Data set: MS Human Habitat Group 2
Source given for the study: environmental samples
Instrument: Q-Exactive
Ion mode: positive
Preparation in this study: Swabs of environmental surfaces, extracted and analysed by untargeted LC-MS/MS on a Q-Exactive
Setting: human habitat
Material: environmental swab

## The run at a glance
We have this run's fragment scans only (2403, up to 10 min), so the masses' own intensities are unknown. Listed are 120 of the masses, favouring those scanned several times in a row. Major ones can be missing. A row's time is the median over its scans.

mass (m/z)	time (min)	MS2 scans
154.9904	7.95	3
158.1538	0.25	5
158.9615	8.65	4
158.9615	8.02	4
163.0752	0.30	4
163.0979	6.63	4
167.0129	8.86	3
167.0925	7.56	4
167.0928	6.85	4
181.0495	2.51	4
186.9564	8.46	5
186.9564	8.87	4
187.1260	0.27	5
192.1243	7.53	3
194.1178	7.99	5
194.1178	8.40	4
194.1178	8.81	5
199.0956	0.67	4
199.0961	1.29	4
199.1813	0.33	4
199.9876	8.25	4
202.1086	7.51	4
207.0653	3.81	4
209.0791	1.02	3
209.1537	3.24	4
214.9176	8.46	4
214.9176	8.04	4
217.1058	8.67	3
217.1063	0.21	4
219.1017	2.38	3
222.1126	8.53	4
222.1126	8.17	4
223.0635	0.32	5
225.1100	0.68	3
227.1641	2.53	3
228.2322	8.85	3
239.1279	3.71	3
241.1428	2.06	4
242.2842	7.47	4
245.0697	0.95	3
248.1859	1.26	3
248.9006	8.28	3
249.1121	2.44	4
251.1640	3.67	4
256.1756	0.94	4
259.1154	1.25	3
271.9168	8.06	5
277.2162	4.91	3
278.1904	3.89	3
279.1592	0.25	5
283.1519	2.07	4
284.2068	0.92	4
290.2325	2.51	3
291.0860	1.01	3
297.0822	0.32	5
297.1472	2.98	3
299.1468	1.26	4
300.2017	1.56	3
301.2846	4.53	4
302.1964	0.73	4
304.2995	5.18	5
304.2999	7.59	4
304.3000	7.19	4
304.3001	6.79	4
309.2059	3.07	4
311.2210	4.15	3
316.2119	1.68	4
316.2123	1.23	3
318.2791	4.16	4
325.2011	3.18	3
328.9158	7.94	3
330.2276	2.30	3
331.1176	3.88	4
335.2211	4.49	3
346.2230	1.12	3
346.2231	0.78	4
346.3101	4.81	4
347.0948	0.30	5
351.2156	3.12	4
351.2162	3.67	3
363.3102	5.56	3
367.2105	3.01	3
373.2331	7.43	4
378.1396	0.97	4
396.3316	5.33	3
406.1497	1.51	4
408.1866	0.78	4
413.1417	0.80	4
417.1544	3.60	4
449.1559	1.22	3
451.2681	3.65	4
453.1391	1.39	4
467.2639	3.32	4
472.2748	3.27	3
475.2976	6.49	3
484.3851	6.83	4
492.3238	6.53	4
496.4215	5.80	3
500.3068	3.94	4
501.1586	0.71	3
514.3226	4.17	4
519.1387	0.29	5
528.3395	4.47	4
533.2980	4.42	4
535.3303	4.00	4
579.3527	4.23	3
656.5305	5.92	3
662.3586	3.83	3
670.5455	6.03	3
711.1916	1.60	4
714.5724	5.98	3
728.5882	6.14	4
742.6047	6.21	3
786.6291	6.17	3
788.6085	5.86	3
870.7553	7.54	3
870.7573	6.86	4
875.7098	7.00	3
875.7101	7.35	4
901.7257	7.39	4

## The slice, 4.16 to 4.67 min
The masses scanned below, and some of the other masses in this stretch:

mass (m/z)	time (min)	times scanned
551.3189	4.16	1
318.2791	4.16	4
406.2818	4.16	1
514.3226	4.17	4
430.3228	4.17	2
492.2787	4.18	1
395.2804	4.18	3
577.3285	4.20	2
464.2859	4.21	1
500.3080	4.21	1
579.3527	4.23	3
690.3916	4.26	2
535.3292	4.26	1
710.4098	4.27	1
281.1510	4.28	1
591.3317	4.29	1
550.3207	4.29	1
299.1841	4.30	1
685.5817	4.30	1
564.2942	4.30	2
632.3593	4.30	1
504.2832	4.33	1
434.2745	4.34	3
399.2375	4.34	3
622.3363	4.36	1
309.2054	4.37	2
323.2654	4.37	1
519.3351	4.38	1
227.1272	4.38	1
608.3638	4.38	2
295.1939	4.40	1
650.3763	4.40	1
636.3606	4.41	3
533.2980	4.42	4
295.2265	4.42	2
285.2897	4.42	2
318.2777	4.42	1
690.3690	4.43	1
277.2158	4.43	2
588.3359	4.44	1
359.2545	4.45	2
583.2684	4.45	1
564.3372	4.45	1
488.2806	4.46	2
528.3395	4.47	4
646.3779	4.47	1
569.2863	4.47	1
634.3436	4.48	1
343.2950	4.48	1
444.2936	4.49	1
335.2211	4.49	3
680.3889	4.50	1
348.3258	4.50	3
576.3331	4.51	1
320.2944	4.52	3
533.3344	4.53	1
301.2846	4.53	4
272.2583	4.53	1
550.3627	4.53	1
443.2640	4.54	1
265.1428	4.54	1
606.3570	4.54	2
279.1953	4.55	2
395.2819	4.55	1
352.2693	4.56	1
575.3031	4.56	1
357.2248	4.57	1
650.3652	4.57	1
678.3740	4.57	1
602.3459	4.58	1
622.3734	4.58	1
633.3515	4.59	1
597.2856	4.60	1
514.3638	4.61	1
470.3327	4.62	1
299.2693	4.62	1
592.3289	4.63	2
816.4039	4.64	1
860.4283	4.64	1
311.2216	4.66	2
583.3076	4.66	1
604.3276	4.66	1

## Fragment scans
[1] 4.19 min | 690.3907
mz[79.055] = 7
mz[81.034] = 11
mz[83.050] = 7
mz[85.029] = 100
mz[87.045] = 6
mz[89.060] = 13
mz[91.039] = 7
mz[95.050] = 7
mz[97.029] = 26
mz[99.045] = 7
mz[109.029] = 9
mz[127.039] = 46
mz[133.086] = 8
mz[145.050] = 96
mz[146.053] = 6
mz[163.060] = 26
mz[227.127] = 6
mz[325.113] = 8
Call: Fragments: 145.050 C6H9O4+, 85.029 C4H5O2+. [M+NH4]+ of C30H56O16; a weak lead is CCCCCCCCCCCCOC1OC(CO)C(OC2OC(CO)C(OC3OC(CO)C(O)C(O)C3O)C(O)C2O)C(O)C1O or something close to it.
Possible structures for C30H56O16 [M+NH4]+ (probability): CCCCCCCCCCCCOC1OC(CO)C(OC2OC(CO)C(OC3OC(CO)C(O)C(O)C3O)C(O)C2O)C(O)C1O: 0.20 | CCCCCCCCCCCCOC1OC(CO)C(O)C(OC2OC(CO)C(O)C(OC3OC(CO)C(O)C(O)C3O)C2O)C1O: 0.06 | other: 0.74

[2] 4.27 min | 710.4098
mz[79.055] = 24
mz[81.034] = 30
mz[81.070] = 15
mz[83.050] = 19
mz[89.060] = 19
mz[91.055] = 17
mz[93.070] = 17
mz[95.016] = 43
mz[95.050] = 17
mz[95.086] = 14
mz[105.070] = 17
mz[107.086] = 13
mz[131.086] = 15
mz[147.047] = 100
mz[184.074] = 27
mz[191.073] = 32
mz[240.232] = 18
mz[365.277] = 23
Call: Small ions: 91.055 C7H7+, 89.060 C4H9O2+, 83.050 C5H7O+, 81.034 C5H5O+, 79.055 C6H7+. Possible markers: 91.055 (benzyl or tropylium), 89.060 (polyethylene glycol unit).

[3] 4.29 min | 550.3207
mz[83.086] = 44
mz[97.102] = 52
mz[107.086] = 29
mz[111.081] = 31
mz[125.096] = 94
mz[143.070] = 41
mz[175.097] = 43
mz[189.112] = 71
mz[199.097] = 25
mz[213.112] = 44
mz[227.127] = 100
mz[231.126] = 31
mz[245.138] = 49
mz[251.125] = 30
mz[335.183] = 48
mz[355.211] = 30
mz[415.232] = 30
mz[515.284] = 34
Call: Composition C24H49NNaO11+; not identified further. This ion alone may not settle the call.

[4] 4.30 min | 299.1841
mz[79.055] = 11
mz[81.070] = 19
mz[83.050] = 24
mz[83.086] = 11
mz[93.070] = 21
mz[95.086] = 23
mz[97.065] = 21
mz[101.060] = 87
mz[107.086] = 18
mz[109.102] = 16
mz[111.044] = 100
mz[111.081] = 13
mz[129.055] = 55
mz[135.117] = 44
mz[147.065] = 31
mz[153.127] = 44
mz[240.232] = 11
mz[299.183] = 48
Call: Assigned product ions: 153.127 C10H17O+, 147.065 C6H11O4+, 135.117 C10H15+, 129.055 C6H9O3+, 111.044 C6H7O2+, 101.060 C5H9O2+. Composition C16H27O5+; not identified further.

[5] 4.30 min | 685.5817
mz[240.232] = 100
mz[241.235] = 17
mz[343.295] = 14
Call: Assigned ions: 343.295 C19H39N2O3+, 240.232 C15H30NO+. Composition C38H77N4O6+; not identified further.

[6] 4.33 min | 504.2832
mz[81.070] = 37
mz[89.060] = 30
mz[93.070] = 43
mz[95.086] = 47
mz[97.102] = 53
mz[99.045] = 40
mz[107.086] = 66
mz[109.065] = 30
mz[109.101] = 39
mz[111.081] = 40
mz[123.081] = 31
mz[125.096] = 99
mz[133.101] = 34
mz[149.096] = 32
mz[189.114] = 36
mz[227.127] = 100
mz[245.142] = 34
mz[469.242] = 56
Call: Small ions: 125.096 C8H13O+, 107.086 C8H11+, 97.102 C7H13+, 95.086 C7H11+, 93.070 C7H9+.

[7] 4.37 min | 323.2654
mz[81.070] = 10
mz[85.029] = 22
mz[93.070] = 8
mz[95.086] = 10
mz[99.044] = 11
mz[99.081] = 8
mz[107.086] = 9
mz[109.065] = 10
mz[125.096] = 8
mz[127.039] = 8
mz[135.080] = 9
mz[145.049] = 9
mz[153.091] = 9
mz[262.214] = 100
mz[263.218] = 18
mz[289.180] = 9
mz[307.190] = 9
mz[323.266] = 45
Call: [M+Na]+ of C17H36N2O2; a weak lead is lauramidopropyl dimethylamine oxide, CCCCCCCCCCCC(=O)NCCC[N+](C)(C)[O-] or something close to it. This ion alone may not settle the call.

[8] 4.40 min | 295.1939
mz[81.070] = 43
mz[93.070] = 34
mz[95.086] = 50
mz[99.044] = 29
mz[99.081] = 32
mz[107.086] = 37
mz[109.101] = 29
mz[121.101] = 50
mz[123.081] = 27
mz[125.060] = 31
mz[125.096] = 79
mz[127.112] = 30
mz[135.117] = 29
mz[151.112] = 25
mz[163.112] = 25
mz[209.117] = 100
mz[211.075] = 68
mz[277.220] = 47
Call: Small ions: 121.101 C9H13+, 107.086 C8H11+, 95.086 C7H11+, 93.070 C7H9+, 81.070 C6H9+.

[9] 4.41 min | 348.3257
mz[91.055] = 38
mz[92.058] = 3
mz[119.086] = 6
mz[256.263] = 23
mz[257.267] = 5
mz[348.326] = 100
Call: Assigned ions: 256.263 C16H34NO+, 119.086 C9H11+, 91.055 C7H7+. Composition C23H42NO+; not identified further. Class: Benzene and substituted derivatives.

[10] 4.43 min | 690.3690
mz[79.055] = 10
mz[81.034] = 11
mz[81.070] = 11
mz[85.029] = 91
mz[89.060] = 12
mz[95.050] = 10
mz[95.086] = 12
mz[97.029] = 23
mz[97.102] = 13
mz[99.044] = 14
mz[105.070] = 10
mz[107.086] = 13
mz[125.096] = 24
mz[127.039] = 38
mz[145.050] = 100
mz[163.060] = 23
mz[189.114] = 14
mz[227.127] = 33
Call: Assigned product ions: 227.127 C12H19O4+, 145.050 C6H9O4+, 127.039 C6H7O3+, 85.029 C4H5O2+. C33H56NO14+; most likely C33H52O14 as [M+NH4]+. No structure assigned.

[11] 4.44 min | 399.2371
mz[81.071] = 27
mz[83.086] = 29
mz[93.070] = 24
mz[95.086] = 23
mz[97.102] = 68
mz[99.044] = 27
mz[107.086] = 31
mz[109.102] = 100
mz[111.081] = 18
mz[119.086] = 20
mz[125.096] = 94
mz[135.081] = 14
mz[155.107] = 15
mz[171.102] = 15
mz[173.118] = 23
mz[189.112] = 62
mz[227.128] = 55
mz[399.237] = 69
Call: Assigned product ions: 189.112 C9H17O4+, 125.096 C8H13O+, 109.102 C8H13+, 97.102 C7H13+. C21H35O7+; most likely C21H34O7 as [M+H]+. No structure assigned.

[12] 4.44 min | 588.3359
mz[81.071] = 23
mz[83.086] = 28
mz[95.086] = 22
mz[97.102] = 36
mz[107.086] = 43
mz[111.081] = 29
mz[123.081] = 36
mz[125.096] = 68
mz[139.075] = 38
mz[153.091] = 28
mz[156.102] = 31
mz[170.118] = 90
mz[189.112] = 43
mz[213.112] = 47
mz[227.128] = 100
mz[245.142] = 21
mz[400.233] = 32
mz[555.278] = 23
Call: Fragments: 227.128 C12H19O4+, 213.112 C11H17O4+, 170.118 C9H16NO2+, 125.096 C8H13O+. Best ion formula, uncertain: C29H50NO11+.

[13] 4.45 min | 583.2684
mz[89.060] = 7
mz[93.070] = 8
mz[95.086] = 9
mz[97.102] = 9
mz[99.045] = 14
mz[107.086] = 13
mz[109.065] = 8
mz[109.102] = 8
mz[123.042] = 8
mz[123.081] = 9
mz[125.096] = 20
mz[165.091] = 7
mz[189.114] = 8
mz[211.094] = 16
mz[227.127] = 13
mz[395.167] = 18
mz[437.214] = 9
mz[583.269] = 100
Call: Small ions: 125.096 C8H13O+, 107.086 C8H11+, 99.045 C5H7O2+, 97.102 C7H13+, 95.086 C7H11+.

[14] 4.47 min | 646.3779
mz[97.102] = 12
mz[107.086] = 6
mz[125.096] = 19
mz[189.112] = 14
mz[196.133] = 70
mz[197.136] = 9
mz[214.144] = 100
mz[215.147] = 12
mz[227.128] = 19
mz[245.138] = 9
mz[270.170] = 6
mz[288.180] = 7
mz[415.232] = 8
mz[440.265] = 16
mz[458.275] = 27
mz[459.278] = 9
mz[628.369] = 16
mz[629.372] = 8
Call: Fragments: 628.369 C32H54NO11+, 458.275 C23H40NO8+, 227.128 C12H19O4+, 214.144 C11H20NO3+, 196.133 C11H18NO2+, 125.096 C8H13O+. C32H56NO12+; most likely C32H55NO12 as [M+H]+. No structure assigned. Class: Glycerolipids.

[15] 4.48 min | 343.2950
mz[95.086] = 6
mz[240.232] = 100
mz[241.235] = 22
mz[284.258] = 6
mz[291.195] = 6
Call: Fragment formulas: 284.258 C17H34NO2+, 240.232 C15H30NO+, 95.086 C7H11+. Composition C19H39N2O3+; not identified further.

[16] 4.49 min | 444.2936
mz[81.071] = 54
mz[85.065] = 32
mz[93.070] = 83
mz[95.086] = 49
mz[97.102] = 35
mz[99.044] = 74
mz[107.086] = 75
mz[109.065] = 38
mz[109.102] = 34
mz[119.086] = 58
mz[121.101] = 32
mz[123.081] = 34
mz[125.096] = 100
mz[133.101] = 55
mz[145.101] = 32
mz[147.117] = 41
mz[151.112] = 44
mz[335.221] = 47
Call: Assigned ions: 125.096 C8H13O+, 119.086 C9H11+, 107.086 C8H11+, 99.044 C5H7O2+, 93.070 C7H9+, 81.071 C6H9+. Composition C23H42NO7+; not identified further.

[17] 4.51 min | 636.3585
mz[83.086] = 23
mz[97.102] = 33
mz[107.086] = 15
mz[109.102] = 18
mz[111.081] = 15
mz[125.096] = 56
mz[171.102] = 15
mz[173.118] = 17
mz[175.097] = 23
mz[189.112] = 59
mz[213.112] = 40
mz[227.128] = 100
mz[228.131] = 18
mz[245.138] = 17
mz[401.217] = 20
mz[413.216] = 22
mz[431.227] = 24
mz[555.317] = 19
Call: Assigned ions: 227.128 C12H19O4+, 189.112 C9H17O4+. C30H54NO13+; most likely C30H50O13 as [M+NH4]+. No structure assigned.

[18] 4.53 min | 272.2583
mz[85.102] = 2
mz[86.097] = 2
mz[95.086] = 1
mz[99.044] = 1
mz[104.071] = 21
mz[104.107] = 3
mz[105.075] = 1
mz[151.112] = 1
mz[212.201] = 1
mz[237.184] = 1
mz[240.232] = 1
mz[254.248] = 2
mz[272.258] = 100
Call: Assigned product ions: 254.248 C16H32NO+, 104.107 C5H14NO+, 104.071 C4H10NO2+, 86.097 C5H12N+. Composition C16H34NO2+; not identified further.

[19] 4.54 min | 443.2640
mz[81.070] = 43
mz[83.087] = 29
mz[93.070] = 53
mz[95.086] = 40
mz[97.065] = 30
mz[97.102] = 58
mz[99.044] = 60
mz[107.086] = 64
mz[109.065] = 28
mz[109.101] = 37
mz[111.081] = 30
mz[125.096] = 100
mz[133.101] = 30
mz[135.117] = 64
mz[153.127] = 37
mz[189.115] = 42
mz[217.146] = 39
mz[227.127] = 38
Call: Fragment formulas: 135.117 C10H15+, 125.096 C8H13O+, 107.086 C8H11+, 99.044 C5H7O2+. Composition C23H39O8+; not identified further.

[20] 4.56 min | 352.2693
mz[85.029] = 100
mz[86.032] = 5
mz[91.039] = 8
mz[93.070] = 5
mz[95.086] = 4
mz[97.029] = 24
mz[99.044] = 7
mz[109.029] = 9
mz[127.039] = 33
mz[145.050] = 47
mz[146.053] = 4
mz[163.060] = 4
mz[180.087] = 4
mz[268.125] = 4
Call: Fragment formulas: 145.050 C6H9O4+, 127.039 C6H7O3+, 97.029 C5H5O2+, 85.029 C4H5O2+. [M+NH4]+ of C17H34O6; a weak lead is 2-(hydroxymethyl)-6-undecoxyoxane-3,4,5-triol, CCCCCCCCCCCOC1OC(CO)C(O)C(O)C1O or something close to it.
Possible structures for C17H34O6 [M+NH4]+ (probability): 2-(hydroxymethyl)-6-undecoxyoxane-3,4,5-triol, CCCCCCCCCCCOC1OC(CO)C(O)C(O)C1O: 0.33 | other: 0.67

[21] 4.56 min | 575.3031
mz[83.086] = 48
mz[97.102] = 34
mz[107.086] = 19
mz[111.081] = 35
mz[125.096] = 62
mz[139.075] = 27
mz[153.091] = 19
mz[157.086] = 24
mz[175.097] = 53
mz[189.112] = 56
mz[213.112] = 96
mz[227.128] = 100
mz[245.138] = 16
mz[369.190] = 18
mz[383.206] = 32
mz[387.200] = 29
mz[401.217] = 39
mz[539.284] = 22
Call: Mass differences fit 2 H2O to 539.284. Fragment formulas: 227.128 C12H19O4+, 213.112 C11H17O4+, 125.096 C8H13O+. Best ion formula, uncertain: C28H47O12+.

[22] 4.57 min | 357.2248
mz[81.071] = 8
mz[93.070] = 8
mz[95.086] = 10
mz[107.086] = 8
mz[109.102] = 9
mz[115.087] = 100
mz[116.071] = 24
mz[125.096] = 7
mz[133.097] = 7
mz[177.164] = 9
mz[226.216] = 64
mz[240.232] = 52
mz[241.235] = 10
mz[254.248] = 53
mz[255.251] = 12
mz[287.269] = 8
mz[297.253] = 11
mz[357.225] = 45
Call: Elutes with scan 20, and together they fit one molecule, C17H34O6, as [M+NH4]+ there and [M+Na]+ here. So this ion is probably C17H34NaO6+.

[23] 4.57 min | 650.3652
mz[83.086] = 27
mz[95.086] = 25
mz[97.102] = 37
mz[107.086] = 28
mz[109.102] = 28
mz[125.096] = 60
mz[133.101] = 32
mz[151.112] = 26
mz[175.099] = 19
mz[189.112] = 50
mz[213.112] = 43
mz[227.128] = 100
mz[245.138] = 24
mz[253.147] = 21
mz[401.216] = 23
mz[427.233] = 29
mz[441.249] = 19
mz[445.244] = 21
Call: Small ions: 125.096 C8H13O+, 109.102 C8H13+, 107.086 C8H11+, 97.102 C7H13+, 83.086 C6H11+.

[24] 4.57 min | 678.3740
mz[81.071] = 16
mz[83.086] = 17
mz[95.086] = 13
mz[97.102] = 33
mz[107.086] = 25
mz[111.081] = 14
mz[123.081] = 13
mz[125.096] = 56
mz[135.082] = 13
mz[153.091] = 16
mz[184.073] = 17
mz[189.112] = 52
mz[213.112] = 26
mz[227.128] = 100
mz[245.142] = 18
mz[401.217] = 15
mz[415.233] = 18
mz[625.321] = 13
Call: Small ions: 125.096 C8H13O+, 107.086 C8H11+, 97.102 C7H13+, 83.086 C6H11+, 81.071 C6H9+.

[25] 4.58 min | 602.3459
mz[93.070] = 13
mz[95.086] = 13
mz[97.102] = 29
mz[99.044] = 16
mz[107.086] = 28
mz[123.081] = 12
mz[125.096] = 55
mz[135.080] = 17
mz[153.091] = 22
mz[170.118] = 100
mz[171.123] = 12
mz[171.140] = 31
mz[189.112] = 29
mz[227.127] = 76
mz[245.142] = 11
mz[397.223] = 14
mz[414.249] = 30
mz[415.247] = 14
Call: Small ions: 135.080 C9H11O+, 125.096 C8H13O+, 107.086 C8H11+, 99.044 C5H7O2+, 97.102 C7H13+. Tentative formulas, best first: C30H53NO9P+, score 0.47.

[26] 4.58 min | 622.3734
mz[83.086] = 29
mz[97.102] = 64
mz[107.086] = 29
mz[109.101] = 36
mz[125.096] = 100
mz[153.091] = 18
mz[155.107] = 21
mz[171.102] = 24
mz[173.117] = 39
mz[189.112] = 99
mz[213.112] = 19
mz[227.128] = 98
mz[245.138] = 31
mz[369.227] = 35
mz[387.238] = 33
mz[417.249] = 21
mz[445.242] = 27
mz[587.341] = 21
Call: Small ions: 125.096 C8H13O+, 109.101 C8H13+, 107.086 C8H11+, 97.102 C7H13+, 83.086 C6H11+.

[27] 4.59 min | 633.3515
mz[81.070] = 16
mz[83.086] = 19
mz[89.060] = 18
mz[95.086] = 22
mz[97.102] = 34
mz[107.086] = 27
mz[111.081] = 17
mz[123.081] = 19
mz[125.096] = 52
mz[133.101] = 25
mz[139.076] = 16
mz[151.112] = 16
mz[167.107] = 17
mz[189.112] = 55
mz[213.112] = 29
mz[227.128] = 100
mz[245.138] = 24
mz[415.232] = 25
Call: Small ions: 125.096 C8H13O+, 123.081 C8H11O+, 107.086 C8H11+, 97.102 C7H13+, 95.086 C7H11+.

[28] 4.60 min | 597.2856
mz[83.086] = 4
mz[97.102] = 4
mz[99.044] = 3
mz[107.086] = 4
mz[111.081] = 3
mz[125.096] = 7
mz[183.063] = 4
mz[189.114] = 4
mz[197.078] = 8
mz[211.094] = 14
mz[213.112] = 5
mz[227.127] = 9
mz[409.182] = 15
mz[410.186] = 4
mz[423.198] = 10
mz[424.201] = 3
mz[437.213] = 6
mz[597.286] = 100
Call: Best ion formula, uncertain: C28H46NaO12+.

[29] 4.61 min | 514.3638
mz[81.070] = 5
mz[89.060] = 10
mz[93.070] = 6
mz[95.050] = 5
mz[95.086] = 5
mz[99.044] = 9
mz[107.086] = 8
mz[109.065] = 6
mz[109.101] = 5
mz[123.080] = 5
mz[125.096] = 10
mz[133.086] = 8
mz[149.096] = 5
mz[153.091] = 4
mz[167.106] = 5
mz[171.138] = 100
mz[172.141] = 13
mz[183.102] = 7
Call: Small ions: 125.096 C8H13O+, 107.086 C8H11+, 99.044 C5H7O2+, 93.070 C7H9+, 89.060 C4H9O2+. Tentative formulas, best first: C30H48N3O4+, score 0.37.

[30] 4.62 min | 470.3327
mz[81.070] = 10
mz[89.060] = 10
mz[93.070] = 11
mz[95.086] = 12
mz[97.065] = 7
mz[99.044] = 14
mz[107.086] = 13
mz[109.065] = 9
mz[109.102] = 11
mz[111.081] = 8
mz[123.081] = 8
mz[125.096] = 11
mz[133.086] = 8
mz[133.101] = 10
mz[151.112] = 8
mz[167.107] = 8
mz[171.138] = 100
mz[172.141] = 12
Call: Peaks explained: 171.138 C10H19O2+, 125.096 C8H13O+, 109.102 C8H13+, 107.086 C8H11+, 99.044 C5H7O2+, 95.086 C7H11+. [M+NH4]+ of C22H44O9; best candidate, uncertain: CCCCCCCC(=O)OCCOCCOCCOCCOCCOCCOCCO.
Possible structures for C22H44O9 [M+NH4]+ (probability): CCCCCCCC(=O)OCCOCCOCCOCCOCCOCCOCCO: 0.56 | other: 0.44

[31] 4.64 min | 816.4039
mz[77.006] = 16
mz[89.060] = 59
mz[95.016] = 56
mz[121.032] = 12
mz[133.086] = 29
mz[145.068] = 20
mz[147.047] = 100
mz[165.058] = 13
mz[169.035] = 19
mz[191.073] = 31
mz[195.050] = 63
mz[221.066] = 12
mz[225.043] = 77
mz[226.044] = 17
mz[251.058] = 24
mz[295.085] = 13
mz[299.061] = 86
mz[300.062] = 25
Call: Small ions: 89.060 C4H9O2+. Possible markers: 89.060 (polyethylene glycol unit).

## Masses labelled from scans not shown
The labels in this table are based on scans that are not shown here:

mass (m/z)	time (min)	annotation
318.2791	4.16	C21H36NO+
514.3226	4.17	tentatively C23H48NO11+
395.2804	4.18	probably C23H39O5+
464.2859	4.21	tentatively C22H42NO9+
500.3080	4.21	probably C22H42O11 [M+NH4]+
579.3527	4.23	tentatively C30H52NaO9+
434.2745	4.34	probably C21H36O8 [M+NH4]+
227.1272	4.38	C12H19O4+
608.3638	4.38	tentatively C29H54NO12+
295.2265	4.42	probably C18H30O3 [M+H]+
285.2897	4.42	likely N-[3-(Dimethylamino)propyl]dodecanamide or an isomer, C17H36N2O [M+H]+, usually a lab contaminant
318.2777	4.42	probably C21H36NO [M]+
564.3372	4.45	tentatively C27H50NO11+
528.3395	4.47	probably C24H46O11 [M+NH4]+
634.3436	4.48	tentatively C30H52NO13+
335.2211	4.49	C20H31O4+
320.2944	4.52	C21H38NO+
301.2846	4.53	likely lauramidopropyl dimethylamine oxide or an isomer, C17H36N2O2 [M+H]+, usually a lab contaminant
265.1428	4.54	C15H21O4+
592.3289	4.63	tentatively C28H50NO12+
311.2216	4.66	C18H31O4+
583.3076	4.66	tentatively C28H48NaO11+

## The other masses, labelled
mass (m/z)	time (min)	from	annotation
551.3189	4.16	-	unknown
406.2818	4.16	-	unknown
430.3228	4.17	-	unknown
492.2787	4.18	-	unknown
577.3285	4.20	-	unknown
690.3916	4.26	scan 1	tentatively CCCCCCCCCCCCOC1OC(CO)C(OC2OC(CO)C(OC3OC(CO)C(O)C(O)C3O)C(O)C2O)C(O)C1O or an isomer, C30H56O16 [M+NH4]+, usually a lab contaminant
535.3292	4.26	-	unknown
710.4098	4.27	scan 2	unknown
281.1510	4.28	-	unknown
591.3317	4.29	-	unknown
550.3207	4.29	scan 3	probably C24H49NNaO11+
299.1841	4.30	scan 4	C16H27O5+
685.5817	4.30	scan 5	C38H77N4O6+
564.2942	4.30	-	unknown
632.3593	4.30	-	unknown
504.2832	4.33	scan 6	unknown
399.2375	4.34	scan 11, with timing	probably [M+H-H2O]+ of the molecule that gives 434.2745 (C21H36O8)
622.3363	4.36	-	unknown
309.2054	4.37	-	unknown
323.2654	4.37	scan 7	tentatively lauramidopropyl dimethylamine oxide or an isomer, C17H36N2O2 [M+Na]+, usually a lab contaminant
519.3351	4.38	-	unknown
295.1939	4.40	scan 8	unknown
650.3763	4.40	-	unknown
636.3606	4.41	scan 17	probably C30H50O13 [M+NH4]+
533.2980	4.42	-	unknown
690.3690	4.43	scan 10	probably C33H52O14 [M+NH4]+
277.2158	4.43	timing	probably [M+H-H2O]+ of the molecule that gives 295.2265 (C18H30O3)
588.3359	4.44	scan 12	tentatively C29H50NO11+
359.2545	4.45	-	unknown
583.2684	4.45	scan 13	unknown
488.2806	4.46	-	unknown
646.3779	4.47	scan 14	probably C32H55NO12 [M+H]+
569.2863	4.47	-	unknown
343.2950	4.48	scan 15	C19H39N2O3+
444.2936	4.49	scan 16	C23H42NO7+
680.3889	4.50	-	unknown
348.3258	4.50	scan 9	C23H42NO+
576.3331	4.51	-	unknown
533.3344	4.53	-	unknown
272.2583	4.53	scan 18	C16H34NO2+
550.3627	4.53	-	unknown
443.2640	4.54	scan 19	C23H39O8+
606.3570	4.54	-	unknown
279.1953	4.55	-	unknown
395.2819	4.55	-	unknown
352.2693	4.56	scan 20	tentatively 2-(hydroxymethyl)-6-undecoxyoxane-3,4,5-triol or an isomer, C17H34O6 [M+NH4]+, usually a lab contaminant
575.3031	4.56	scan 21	tentatively C28H47O12+
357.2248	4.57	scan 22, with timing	probably [M+Na]+ of the molecule that gives 352.2693 (C17H34O6), usually a lab contaminant
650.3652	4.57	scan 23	unknown
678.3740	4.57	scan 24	unknown
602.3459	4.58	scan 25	unknown
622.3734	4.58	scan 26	unknown
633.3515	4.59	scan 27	unknown
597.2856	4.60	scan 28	tentatively C28H46NaO12+
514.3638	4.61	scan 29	unknown
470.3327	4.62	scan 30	tentatively CCCCCCCC(=O)OCCOCCOCCOCCOCCOCCOCCO, C22H44O9 [M+NH4]+, usually a lab contaminant
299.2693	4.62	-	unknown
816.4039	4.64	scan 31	unknown
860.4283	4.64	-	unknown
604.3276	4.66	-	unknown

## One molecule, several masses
- At 4.34 min, 2 masses probably come from one molecule, C21H36O8: 434.2745 [M+NH4]+ and 399.2375 [M+H-H2O]+.
- At 4.42 min, 2 masses probably come from one molecule, C18H30O3: 295.2265 [M+H]+ and 277.2158 [M+H-H2O]+.
- At 4.56 min, 2 masses probably come from one molecule, tentatively 2-(hydroxymethyl)-6-undecoxyoxane-3,4,5-triol or an isomer (C17H34O6), usually a lab contaminant: 352.2693 [M+NH4]+ and 357.2248 [M+Na]+.